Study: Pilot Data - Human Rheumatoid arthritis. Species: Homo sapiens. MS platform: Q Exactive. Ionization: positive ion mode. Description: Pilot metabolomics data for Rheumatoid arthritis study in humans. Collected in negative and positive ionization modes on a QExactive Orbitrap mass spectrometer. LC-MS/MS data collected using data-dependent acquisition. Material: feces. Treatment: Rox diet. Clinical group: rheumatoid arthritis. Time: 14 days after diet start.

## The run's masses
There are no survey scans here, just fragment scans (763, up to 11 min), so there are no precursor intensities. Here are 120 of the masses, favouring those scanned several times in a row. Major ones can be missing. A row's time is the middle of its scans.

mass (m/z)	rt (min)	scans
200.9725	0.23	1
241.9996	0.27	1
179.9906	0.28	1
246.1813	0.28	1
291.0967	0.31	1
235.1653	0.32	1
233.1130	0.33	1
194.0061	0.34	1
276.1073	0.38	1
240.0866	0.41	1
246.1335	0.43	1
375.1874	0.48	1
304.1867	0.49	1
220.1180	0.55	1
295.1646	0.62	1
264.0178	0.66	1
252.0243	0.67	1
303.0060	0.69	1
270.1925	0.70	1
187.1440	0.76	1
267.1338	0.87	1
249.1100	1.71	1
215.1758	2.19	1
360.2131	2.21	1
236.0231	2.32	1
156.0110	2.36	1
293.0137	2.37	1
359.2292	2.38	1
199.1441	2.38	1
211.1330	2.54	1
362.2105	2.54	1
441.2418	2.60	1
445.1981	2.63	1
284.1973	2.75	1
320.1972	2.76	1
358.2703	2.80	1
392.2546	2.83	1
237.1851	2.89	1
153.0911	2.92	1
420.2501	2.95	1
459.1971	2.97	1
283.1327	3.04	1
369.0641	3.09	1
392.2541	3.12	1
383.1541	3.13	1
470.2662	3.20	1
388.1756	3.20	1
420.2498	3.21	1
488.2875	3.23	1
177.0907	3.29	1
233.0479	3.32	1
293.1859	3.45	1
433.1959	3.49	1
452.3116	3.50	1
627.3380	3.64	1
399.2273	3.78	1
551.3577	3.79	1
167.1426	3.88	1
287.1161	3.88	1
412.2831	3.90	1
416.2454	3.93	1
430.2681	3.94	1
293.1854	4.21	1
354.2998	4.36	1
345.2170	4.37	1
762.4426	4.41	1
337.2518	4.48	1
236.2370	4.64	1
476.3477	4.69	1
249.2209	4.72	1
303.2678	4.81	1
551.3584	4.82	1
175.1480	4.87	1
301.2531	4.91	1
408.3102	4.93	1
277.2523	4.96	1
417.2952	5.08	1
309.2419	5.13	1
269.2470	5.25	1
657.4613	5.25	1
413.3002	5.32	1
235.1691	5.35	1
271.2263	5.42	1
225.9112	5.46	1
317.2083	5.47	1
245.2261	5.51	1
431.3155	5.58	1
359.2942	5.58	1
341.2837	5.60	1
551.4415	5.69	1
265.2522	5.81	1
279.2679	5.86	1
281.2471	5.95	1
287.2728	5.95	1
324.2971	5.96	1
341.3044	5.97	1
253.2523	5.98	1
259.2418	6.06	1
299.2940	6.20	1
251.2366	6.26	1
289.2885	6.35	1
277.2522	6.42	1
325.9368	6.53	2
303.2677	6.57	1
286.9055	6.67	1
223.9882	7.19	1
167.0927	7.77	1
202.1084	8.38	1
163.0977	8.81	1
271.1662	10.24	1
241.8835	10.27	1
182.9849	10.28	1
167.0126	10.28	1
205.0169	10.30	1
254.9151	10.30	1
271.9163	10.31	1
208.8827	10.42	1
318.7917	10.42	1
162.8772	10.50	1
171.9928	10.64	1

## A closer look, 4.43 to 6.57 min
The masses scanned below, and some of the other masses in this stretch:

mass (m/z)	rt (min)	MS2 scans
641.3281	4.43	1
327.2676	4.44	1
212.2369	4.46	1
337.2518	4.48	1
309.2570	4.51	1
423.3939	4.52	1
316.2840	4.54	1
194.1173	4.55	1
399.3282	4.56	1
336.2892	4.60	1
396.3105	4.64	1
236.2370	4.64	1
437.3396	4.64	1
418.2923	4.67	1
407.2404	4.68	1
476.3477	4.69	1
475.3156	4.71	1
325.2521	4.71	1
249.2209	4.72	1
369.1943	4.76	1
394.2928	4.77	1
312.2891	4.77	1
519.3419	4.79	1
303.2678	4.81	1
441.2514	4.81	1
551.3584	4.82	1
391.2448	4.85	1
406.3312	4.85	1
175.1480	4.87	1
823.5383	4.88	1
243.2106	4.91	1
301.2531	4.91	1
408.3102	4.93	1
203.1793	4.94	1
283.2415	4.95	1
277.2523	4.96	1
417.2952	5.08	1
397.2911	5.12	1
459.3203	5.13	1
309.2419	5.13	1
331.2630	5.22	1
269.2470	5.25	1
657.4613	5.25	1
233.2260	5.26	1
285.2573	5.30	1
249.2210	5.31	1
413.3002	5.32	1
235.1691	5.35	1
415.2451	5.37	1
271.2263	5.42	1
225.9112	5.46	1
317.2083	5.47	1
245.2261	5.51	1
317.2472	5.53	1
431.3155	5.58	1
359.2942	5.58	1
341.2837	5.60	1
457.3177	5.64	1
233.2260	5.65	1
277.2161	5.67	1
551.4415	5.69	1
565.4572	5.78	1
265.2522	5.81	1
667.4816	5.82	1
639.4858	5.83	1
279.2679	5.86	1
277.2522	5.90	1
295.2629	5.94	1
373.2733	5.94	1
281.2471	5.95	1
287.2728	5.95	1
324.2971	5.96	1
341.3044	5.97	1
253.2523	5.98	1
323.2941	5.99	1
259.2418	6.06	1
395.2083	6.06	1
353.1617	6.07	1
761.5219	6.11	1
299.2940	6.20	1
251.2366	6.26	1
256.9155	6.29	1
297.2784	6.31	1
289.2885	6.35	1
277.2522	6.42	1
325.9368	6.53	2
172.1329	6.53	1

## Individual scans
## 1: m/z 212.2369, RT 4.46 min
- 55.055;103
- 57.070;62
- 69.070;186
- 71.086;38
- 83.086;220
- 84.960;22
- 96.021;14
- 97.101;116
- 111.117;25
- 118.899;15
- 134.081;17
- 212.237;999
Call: The ion is C14H30N+.
Annotated peaks:
55.055 C4H7+
57.070 C4H9+
69.070 C5H9+
71.086 C5H11+
83.086 C6H11+
97.101 C7H13+
111.117 C8H15+
212.237 C14H30N+ precursor

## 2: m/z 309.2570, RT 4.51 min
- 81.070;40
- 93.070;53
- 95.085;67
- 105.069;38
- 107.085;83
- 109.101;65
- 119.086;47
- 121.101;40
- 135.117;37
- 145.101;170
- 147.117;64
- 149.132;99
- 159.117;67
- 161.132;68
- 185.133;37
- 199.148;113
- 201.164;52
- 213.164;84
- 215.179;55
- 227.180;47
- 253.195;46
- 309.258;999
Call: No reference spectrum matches. Formula: undetermined. Losses from the precursor: C4H8 to 253.195. By mass alone: 161.132 C12H17+, 159.117 C12H15+, 149.132 C11H17+, 147.117 C11H15+, 145.101 C11H13+, 135.117 C10H15+, 121.101 C9H13+, 119.086 C9H11+, 109.101 C8H13+, 107.085 C8H11+, 105.069 C8H9+, 95.085 C7H11+, 93.070 C7H9+, 81.070 C6H9+.

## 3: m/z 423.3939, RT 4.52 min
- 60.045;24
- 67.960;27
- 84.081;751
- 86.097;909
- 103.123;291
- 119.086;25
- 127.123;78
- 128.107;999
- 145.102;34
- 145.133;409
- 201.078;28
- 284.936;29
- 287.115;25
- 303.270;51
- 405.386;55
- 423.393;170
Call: Best ion formula, uncertain: C26H51N2O2+.
Annotated peaks:
84.081 C5H10N+
86.097 C5H12N+
103.123 C5H15N2+
127.123 C7H15N2+
128.107 C7H14NO+
145.133 C7H17N2O+
423.393 C26H51N2O2+ precursor

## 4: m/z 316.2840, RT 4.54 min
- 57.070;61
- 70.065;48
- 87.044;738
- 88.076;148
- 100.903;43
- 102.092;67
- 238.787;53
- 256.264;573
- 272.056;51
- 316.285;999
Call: Tentatively 2-[dodecyl(2-hydroxyethyl)amino]ethyl acetate, CCCCCCCCCCCCN(CCO)CCOC(C)=O or a related isomer (C18H37NO3, [M+H]+).
Annotated peaks:
57.070 C4H9+
70.065 C4H8N+
87.044 C4H7O2+
88.076 C4H10NO+
102.092 C5H12NO+
256.264 C16H34NO+ (C2H4O2 lost)
316.285 C18H38NO3+ precursor

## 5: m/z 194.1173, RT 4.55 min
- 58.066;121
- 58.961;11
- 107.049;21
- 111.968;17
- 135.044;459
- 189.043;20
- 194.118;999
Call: [M]+ of C11H16NO2; best candidate, uncertain: (4-carboxyphenyl)methyl-trimethylazanium, C[N+](C)(C)Cc1ccc(C(=O)O)cc1.
Candidates for C11H16NO2 [M]+, with the chance of each:
(4-carboxyphenyl)methyl-trimethylazanium, C[N+](C)(C)Cc1ccc(C(=O)O)cc1: 0.58
(3-carboxyphenyl)methyl-trimethylazanium, C[N+](C)(C)Cc1cccc(C(=O)O)c1: 0.06
other: 0.36
Annotated peaks:
58.066 C3H8N+
107.049 C7H7O+ (C4H9NO lost)
135.044 C8H7O2+ (C3H9N lost)
194.118 C11H16NO2+ precursor

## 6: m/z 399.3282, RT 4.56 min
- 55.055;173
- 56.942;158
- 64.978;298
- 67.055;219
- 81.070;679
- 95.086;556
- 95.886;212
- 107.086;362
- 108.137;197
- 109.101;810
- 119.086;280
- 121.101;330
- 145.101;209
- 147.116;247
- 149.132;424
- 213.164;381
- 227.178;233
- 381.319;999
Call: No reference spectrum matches. Ranked ion formulas (unconfirmed): C24H47O2S+ 0.49. By mass alone: 149.132 C11H17+, 147.116 C11H15+, 145.101 C11H13+, 121.101 C9H13+, 119.086 C9H11+, 109.101 C8H13+, 107.086 C8H11+, 95.086 C7H11+, 81.070 C6H9+, 67.055 C5H7+, 55.055 C4H7+.

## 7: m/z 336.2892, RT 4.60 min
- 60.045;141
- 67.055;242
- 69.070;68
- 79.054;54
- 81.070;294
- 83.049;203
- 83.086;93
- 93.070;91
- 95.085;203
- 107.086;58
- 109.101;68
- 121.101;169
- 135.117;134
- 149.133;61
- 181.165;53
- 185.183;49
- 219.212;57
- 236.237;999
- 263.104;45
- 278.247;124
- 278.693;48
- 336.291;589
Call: The ion is C21H38NO2+.
Annotated peaks:
60.045 C2H6NO+
67.055 C5H7+
69.070 C5H9+
79.054 C6H7+
81.070 C6H9+
83.049 C5H7O+
83.086 C6H11+
93.070 C7H9+
95.085 C7H11+
107.086 C8H11+
109.101 C8H13+
121.101 C9H13+
135.117 C10H15+
149.133 C11H17+
219.212 C16H27+
236.237 C16H30N+
278.247 C18H32NO+ (C3H6O lost)
336.291 C21H38NO2+ precursor

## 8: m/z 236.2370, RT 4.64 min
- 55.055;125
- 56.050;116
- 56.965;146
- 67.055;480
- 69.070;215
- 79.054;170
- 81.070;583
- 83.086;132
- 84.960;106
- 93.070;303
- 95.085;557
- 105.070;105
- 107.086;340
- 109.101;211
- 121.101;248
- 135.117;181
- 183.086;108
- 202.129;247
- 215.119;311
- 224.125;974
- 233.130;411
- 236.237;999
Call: Likely formula C16H29N ([M+H]+, ion C16H30N+).
Candidates for C16H29N [M+H]+, with the chance of each:
CCCCC=CC=CC=CCCCCCCN (in silico): 0.12
other: 0.88
Annotated peaks:
55.055 C4H7+
56.050 C3H6N+
67.055 C5H7+
69.070 C5H9+
79.054 C6H7+
81.070 C6H9+
83.086 C6H11+
93.070 C7H9+
95.085 C7H11+
105.070 C8H9+
107.086 C8H11+
109.101 C8H13+
121.101 C9H13+
135.117 C10H15+
236.237 C16H30N+ precursor

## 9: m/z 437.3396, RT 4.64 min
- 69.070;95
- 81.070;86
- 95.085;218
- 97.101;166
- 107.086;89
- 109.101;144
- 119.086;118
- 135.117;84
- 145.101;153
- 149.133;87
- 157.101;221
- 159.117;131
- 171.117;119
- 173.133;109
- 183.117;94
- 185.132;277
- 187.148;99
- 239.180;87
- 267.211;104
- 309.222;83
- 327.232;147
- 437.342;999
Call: The ion is C30H45O2+.
Annotated peaks:
69.070 C5H9+
81.070 C6H9+
95.085 C7H11+
97.101 C7H13+
107.086 C8H11+
109.101 C8H13+
119.086 C9H11+
135.117 C10H15+
145.101 C11H13+
149.133 C11H17+
157.101 C12H13+
159.117 C12H15+
171.117 C13H15+
173.133 C13H17+
183.117 C14H15+
185.132 C14H17+
187.148 C14H19+
239.180 C18H23+
267.211 C20H27+
309.222 C22H29O+
327.232 C22H31O2+
437.342 C30H45O2+ precursor

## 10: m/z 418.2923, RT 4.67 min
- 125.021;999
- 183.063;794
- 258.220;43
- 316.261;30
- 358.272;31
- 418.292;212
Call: The ion is C23H41NNaO4+. This ion alone may not settle the call.
Annotated peaks:
125.021 C4H6NaO3+
183.063 C7H12NaO4+
258.220 C16H29NNa+
418.292 C23H41NNaO4+ precursor

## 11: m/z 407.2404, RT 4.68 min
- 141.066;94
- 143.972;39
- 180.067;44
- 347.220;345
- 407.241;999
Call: Best ion formula, uncertain: C21H36NaO6+.
Annotated peaks:
347.220 C19H32NaO4+ (C2H4O2 lost)
407.241 C21H36NaO6+ precursor

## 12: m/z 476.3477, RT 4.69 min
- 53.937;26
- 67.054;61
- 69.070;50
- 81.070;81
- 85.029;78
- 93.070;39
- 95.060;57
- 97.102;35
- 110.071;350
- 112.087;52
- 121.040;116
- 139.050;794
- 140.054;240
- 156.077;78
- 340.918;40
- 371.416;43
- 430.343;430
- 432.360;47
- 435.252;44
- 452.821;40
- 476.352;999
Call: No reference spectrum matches. Formula: undetermined. Losses from the precursor: CH2O2 to 430.343. By mass alone: 156.077 C6H10N3O2+, 139.050 C6H7N2O2+, 112.087 C5H10N3+, 110.071 C5H8N3+, 95.060 C5H7N2+, 85.029 C4H5O2+, 81.070 C6H9+, 69.070 C5H9+, 67.054 C5H7+.

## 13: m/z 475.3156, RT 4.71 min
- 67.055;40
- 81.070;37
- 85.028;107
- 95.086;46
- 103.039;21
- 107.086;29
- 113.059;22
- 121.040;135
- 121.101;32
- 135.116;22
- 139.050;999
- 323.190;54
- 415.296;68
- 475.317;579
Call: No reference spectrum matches. Ranked ion formulas (unconfirmed): C27H43N2O5+ 0.53. Assuming C27H43N2O5+: assigned product ions: 415.296 C25H39N2O3+, 139.050 C6H7N2O2+, 121.040 C6H5N2O+, 95.086 C7H11+, 85.028 C4H5O2+.

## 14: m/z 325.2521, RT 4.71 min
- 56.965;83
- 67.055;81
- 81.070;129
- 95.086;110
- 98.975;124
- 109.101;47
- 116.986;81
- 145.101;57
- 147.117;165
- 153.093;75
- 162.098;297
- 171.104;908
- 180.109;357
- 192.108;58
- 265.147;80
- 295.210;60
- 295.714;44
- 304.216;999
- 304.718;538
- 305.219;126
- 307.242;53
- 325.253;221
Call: The ion is C23H33O+. This scan alone may not settle the call. Some main peaks are unassigned, so the spectrum may be mixed.

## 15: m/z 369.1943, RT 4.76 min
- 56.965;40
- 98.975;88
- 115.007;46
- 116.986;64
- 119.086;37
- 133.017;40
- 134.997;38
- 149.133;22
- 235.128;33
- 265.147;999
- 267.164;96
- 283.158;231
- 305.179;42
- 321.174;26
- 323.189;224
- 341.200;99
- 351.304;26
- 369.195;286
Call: Likely calcium adduct ion: CaC18H33O5+.

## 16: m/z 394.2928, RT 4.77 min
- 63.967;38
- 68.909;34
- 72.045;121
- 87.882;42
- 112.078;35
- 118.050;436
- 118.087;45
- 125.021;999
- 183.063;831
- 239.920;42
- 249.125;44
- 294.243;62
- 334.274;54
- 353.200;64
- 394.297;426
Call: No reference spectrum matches. Ranked ion formulas (unconfirmed): C21H41NNaO4+ 0.09. By mass alone: 118.050 C4H8NO3+, 72.045 C3H6NO+.

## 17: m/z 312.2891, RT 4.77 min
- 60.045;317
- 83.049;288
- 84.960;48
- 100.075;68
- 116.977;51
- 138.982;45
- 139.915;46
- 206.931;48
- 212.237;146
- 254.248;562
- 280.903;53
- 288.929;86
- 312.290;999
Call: The ion is C19H38NO2+.
Annotated peaks:
60.045 C2H6NO+
83.049 C5H7O+
100.075 C5H10NO+
212.237 C14H30N+
254.248 C16H32NO+ (C3H6O lost)
312.290 C19H38NO2+ precursor

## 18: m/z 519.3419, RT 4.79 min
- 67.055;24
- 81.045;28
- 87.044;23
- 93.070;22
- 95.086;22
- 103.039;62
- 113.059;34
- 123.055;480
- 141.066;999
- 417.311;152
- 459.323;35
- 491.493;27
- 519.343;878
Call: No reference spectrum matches. Ranked ion formulas (unconfirmed): C29H47N2O6+ 0.67. Assuming C29H47N2O6+: fragment formulas: 417.311 C25H41N2O3+, 141.066 C6H9N2O2+, 123.055 C6H7N2O+, 103.039 C4H7O3+.

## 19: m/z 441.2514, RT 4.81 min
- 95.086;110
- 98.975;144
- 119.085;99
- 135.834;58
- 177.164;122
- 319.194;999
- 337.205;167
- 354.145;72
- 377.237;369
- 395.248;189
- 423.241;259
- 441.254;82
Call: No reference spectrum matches. Ranked ion formulas (unconfirmed): C20H43O6P2+ 0.57. The first would be C20H42O6P2 as [M+H]+. Assuming C20H43O6P2+: fragments: 423.241 C20H41O5P2+, 395.248 C19H41O4P2+, 377.237 C19H39O3P2+, 337.205 C16H35O3P2+, 177.164 C13H21+, 119.085 C9H11+, 95.086 C7H11+. Losses from the precursor: H2O to 423.241, CH2O2 + H2O to 377.237.

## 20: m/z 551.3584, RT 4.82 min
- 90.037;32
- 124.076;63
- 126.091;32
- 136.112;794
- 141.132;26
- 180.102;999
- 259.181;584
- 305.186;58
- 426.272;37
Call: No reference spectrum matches. Ranked ion formulas (unconfirmed): C32H47N4O4+ 0.34. By mass alone: 136.112 C9H14N+, 124.076 C7H10NO+.

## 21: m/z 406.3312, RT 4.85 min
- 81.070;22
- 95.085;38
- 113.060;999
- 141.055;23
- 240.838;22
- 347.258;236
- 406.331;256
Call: Likely formula C25H44NO3 ([M]+, ion C25H44NO3+).
Annotated peaks:
113.060 C6H9O2+
347.258 C22H35O3+ (C3H9N lost)
406.331 C25H44NO3+ precursor

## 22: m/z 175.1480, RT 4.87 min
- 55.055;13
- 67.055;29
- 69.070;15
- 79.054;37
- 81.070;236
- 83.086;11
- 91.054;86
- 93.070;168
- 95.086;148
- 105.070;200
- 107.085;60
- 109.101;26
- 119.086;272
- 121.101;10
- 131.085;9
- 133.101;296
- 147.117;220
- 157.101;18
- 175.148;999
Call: The ion is C13H19+.
Annotated peaks:
55.055 C4H7+
67.055 C5H7+
69.070 C5H9+
79.054 C6H7+ (C7H12 lost)
81.070 C6H9+ (C7H10 lost)
91.054 C7H7+ (C6H12 lost)
93.070 C7H9+ (C6H10 lost)
95.086 C7H11+ (C6H8 lost)
105.070 C8H9+ (C5H10 lost)
107.085 C8H11+ (C5H8 lost)
109.101 C8H13+ (C5H6 lost)
119.086 C9H11+ (C4H8 lost)
133.101 C10H13+ (C3H6 lost)
147.117 C11H15+ (C2H4 lost)
175.148 C13H19+ precursor

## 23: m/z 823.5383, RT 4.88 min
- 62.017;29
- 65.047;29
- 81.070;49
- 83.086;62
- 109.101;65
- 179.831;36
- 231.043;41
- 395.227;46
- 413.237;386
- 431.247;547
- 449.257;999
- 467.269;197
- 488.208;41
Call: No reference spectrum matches. Formula: undetermined. By mass alone: 109.101 C8H13+, 83.086 C6H11+.

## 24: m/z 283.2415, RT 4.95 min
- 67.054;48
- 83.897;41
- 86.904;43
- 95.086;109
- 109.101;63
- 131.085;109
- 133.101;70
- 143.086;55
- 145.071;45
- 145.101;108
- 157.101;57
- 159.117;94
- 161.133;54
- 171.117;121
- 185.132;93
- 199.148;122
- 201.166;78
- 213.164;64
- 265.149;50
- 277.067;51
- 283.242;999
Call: Best ion formula, uncertain: C21H31+.
Annotated peaks:
67.054 C5H7+
95.086 C7H11+
109.101 C8H13+
131.085 C10H11+
133.101 C10H13+
143.086 C11H11+
145.101 C11H13+
157.101 C12H13+
159.117 C12H15+
161.133 C12H17+
171.117 C13H15+
185.132 C14H17+ (C7H14 lost)
199.148 C15H19+ (C6H12 lost)
213.164 C16H21+ (C5H10 lost)
283.242 C21H31+ precursor

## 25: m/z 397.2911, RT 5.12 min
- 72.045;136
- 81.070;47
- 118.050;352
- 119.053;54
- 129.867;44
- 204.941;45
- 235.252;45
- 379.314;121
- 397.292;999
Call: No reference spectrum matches. Formula: undetermined. By mass alone: 118.050 C4H8NO3+, 81.070 C6H9+, 72.045 C3H6NO+.

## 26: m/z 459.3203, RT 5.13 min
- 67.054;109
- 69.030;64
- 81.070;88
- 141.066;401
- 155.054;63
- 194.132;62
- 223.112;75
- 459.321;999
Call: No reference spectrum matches. Formula: undetermined. By mass alone: 141.066 C6H9N2O2+, 81.070 C6H9+, 67.054 C5H7+.

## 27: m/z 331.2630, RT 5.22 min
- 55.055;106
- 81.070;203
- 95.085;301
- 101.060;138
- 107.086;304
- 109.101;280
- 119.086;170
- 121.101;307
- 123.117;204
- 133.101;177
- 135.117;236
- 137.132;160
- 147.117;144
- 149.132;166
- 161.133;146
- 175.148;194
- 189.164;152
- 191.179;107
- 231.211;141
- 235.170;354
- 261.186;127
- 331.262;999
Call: A weak lead: FA 22:4;O, C22H36O3, [M+H-H2O]+.
Annotated peaks:
55.055 C4H7+
81.070 C6H9+
95.085 C7H11+
101.060 C5H9O2+
107.086 C8H11+
109.101 C8H13+
119.086 C9H11+
121.101 C9H13+
123.117 C9H15+
133.101 C10H13+
135.117 C10H15+
137.132 C10H17+
147.117 C11H15+
149.132 C11H17+
161.133 C12H17+
175.148 C13H19+
189.164 C14H21+
191.179 C14H23+
231.211 C17H27+
235.170 C15H23O2+ (C7H12 lost)
261.186 C17H25O2+ (C5H10 lost)
331.262 C22H35O2+ precursor

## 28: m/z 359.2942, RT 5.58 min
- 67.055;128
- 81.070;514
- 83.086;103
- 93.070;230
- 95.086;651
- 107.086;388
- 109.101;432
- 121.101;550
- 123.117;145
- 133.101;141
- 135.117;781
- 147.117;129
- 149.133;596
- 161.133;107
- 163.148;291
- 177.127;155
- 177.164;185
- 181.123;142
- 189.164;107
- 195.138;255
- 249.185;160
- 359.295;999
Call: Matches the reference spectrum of Lithocholic acid. Formula C24H40O3, ion [M+H-H2O]+, structure CC(CCC(=O)O)C1CCC2C3CCC4CC(O)CCC4(C)C3CCC12C.
Annotated peaks:
67.055 C5H7+
81.070 C6H9+
83.086 C6H11+
93.070 C7H9+
95.086 C7H11+
107.086 C8H11+
109.101 C8H13+
121.101 C9H13+
123.117 C9H15+
133.101 C10H13+
135.117 C10H15+
147.117 C11H15+
149.133 C11H17+
161.133 C12H17+
163.148 C12H19+
177.127 C12H17O+
177.164 C13H21+
181.123 C11H17O2+
189.164 C14H21+
195.138 C12H19O2+
249.185 C16H25O2+
359.295 C24H39O2+ precursor

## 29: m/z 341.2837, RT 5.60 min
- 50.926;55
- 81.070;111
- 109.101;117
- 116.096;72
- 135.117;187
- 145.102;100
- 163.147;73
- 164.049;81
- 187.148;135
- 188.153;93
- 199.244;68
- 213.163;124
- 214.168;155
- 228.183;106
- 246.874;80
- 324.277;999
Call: The ion is C24H37O+. This scan alone may not settle the call. Some main peaks are unassigned, so the spectrum may be mixed.

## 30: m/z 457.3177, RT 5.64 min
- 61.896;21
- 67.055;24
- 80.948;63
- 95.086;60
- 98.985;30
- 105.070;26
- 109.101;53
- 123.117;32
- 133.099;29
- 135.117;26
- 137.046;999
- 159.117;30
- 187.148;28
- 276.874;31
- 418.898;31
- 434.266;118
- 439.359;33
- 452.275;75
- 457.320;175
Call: Best ion formula, uncertain: C26H41N4O3+.
Annotated peaks:
95.086 C7H11+
109.101 C8H13+
137.046 C5H5N4O+
457.320 C26H41N4O3+ precursor

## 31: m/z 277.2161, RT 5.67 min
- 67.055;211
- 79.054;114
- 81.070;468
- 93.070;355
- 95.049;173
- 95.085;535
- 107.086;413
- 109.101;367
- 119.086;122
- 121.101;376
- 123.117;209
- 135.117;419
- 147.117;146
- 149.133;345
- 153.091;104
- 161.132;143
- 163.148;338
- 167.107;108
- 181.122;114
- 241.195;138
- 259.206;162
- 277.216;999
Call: The ion is C18H29O2+.
Annotated peaks:
67.055 C5H7+
79.054 C6H7+
81.070 C6H9+
93.070 C7H9+
95.049 C6H7O+
95.085 C7H11+
107.086 C8H11+
109.101 C8H13+
119.086 C9H11+
121.101 C9H13+
123.117 C9H15+
135.117 C10H15+
147.117 C11H15+
149.133 C11H17+
153.091 C9H13O2+
161.132 C12H17+
163.148 C12H19+
167.107 C10H15O2+
181.122 C11H17O2+ (C7H12 lost)
241.195 C18H25+ (2 H2O lost)
259.206 C18H27O+ (H2O lost)
277.216 C18H29O2+ precursor

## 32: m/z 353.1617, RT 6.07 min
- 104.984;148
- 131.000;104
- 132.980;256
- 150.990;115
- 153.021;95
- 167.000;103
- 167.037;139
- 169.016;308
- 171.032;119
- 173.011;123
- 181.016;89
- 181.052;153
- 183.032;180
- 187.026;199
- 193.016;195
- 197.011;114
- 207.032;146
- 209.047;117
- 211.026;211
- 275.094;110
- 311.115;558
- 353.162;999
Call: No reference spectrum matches. Formula: undetermined. Losses from the precursor: C3H6 to 311.115.

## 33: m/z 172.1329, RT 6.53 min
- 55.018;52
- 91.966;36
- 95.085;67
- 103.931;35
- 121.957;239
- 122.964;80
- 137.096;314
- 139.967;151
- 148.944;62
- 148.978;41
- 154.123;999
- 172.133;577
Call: [M+H]+ of C9H17NO2, probably gabapentin, NCC1(CC(=O)O)CCCCC1. Likely class: Carboxylic acids and derivatives.
Candidates for C9H17NO2 [M+H]+, with the chance of each:
gabapentin, NCC1(CC(=O)O)CCCCC1: 0.83
other: 0.17
Annotated peaks:
55.018 C3H3O+
95.085 C7H11+ (C2H7NO2 lost)
137.096 C9H13O+ (H2O + NH3 lost)
154.123 C9H16NO+ (H2O lost)
172.133 C9H18NO2+ precursor

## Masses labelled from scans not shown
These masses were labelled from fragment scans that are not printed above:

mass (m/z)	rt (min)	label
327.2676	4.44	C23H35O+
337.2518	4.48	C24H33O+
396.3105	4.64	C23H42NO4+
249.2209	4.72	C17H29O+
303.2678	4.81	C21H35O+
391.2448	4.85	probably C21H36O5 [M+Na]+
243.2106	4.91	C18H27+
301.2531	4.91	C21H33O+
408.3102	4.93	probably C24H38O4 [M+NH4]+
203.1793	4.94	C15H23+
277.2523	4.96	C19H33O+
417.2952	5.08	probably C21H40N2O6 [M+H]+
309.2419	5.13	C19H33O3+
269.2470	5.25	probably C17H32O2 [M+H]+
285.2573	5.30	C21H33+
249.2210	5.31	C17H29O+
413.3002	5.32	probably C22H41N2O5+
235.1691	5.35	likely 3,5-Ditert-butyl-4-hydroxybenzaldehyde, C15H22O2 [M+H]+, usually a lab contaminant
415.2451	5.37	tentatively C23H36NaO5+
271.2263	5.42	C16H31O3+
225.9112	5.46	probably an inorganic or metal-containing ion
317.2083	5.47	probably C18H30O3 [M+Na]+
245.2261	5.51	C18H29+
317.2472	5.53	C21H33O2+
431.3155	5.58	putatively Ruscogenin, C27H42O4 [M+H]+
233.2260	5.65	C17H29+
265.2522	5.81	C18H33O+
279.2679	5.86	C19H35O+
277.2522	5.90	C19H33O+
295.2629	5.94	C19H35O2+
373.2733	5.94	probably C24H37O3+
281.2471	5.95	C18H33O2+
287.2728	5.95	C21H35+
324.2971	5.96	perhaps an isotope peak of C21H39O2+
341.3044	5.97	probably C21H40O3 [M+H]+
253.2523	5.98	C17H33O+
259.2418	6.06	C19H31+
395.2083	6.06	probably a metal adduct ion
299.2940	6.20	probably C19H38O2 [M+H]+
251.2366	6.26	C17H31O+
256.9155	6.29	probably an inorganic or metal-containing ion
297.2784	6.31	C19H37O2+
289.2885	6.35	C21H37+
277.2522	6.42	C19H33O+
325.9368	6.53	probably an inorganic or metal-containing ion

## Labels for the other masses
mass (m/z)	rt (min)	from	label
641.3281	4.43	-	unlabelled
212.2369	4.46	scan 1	C14H30N+
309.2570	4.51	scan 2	unlabelled
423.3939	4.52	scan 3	tentatively C26H51N2O2+
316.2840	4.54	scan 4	tentatively 2-[dodecyl(2-hydroxyethyl)amino]ethyl acetate or an isomer, C18H37NO3 [M+H]+, usually a lab contaminant
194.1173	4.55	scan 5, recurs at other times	tentatively (4-carboxyphenyl)methyl-trimethylazanium, C11H16NO2 [M]+, usually a lab contaminant (perhaps background, or a peak's tail)
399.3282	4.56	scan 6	unlabelled
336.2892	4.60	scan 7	C21H38NO2+
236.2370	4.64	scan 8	probably C16H29N [M+H]+
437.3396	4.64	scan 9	C30H45O2+
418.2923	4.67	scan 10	probably C23H41NNaO4+
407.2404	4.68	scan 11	tentatively C21H36NaO6+
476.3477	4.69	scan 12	unlabelled
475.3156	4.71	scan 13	unlabelled
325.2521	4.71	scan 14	probably C23H33O+ (the spectrum may be mixed)
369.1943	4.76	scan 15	probably a calcium adduct ion
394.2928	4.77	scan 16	unlabelled
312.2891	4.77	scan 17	C19H38NO2+
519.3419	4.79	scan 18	unlabelled
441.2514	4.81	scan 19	unlabelled
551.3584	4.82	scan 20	unlabelled
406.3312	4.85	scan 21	probably C25H44NO3 [M]+
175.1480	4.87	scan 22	C13H19+
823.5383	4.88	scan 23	unlabelled
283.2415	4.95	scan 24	tentatively C21H31+
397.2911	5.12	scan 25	unlabelled
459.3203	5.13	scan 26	unlabelled
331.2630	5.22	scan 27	tentatively FA 22:4;O, C22H36O3 [M+H-H2O]+
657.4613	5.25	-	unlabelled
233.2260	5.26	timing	probably [M+H-2H2O]+ of the molecule that gives 269.2470 (C17H32O2)
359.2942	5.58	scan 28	putatively Lithocholic acid, C24H40O3 [M+H-H2O]+
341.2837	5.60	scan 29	probably C24H37O+ (the spectrum may be mixed)
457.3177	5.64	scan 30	tentatively C26H41N4O3+
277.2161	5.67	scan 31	C18H29O2+
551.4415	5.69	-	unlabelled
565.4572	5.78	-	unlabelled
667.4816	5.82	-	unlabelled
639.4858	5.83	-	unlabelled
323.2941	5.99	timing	probably [M+H-H2O]+ of the molecule that gives 341.3044 (C21H40O3)
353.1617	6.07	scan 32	unlabelled
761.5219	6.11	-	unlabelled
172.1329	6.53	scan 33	likely gabapentin, C9H17NO2 [M+H]+

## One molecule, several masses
- At 5.25 min, 2 masses probably come from one molecule, C17H32O2: 269.2470 [M+H]+ and 233.2260 [M+H-2H2O]+.
- At 5.97 min, 2 masses probably come from one molecule, C21H40O3: 341.3044 [M+H]+ and 323.2941 [M+H-H2O]+.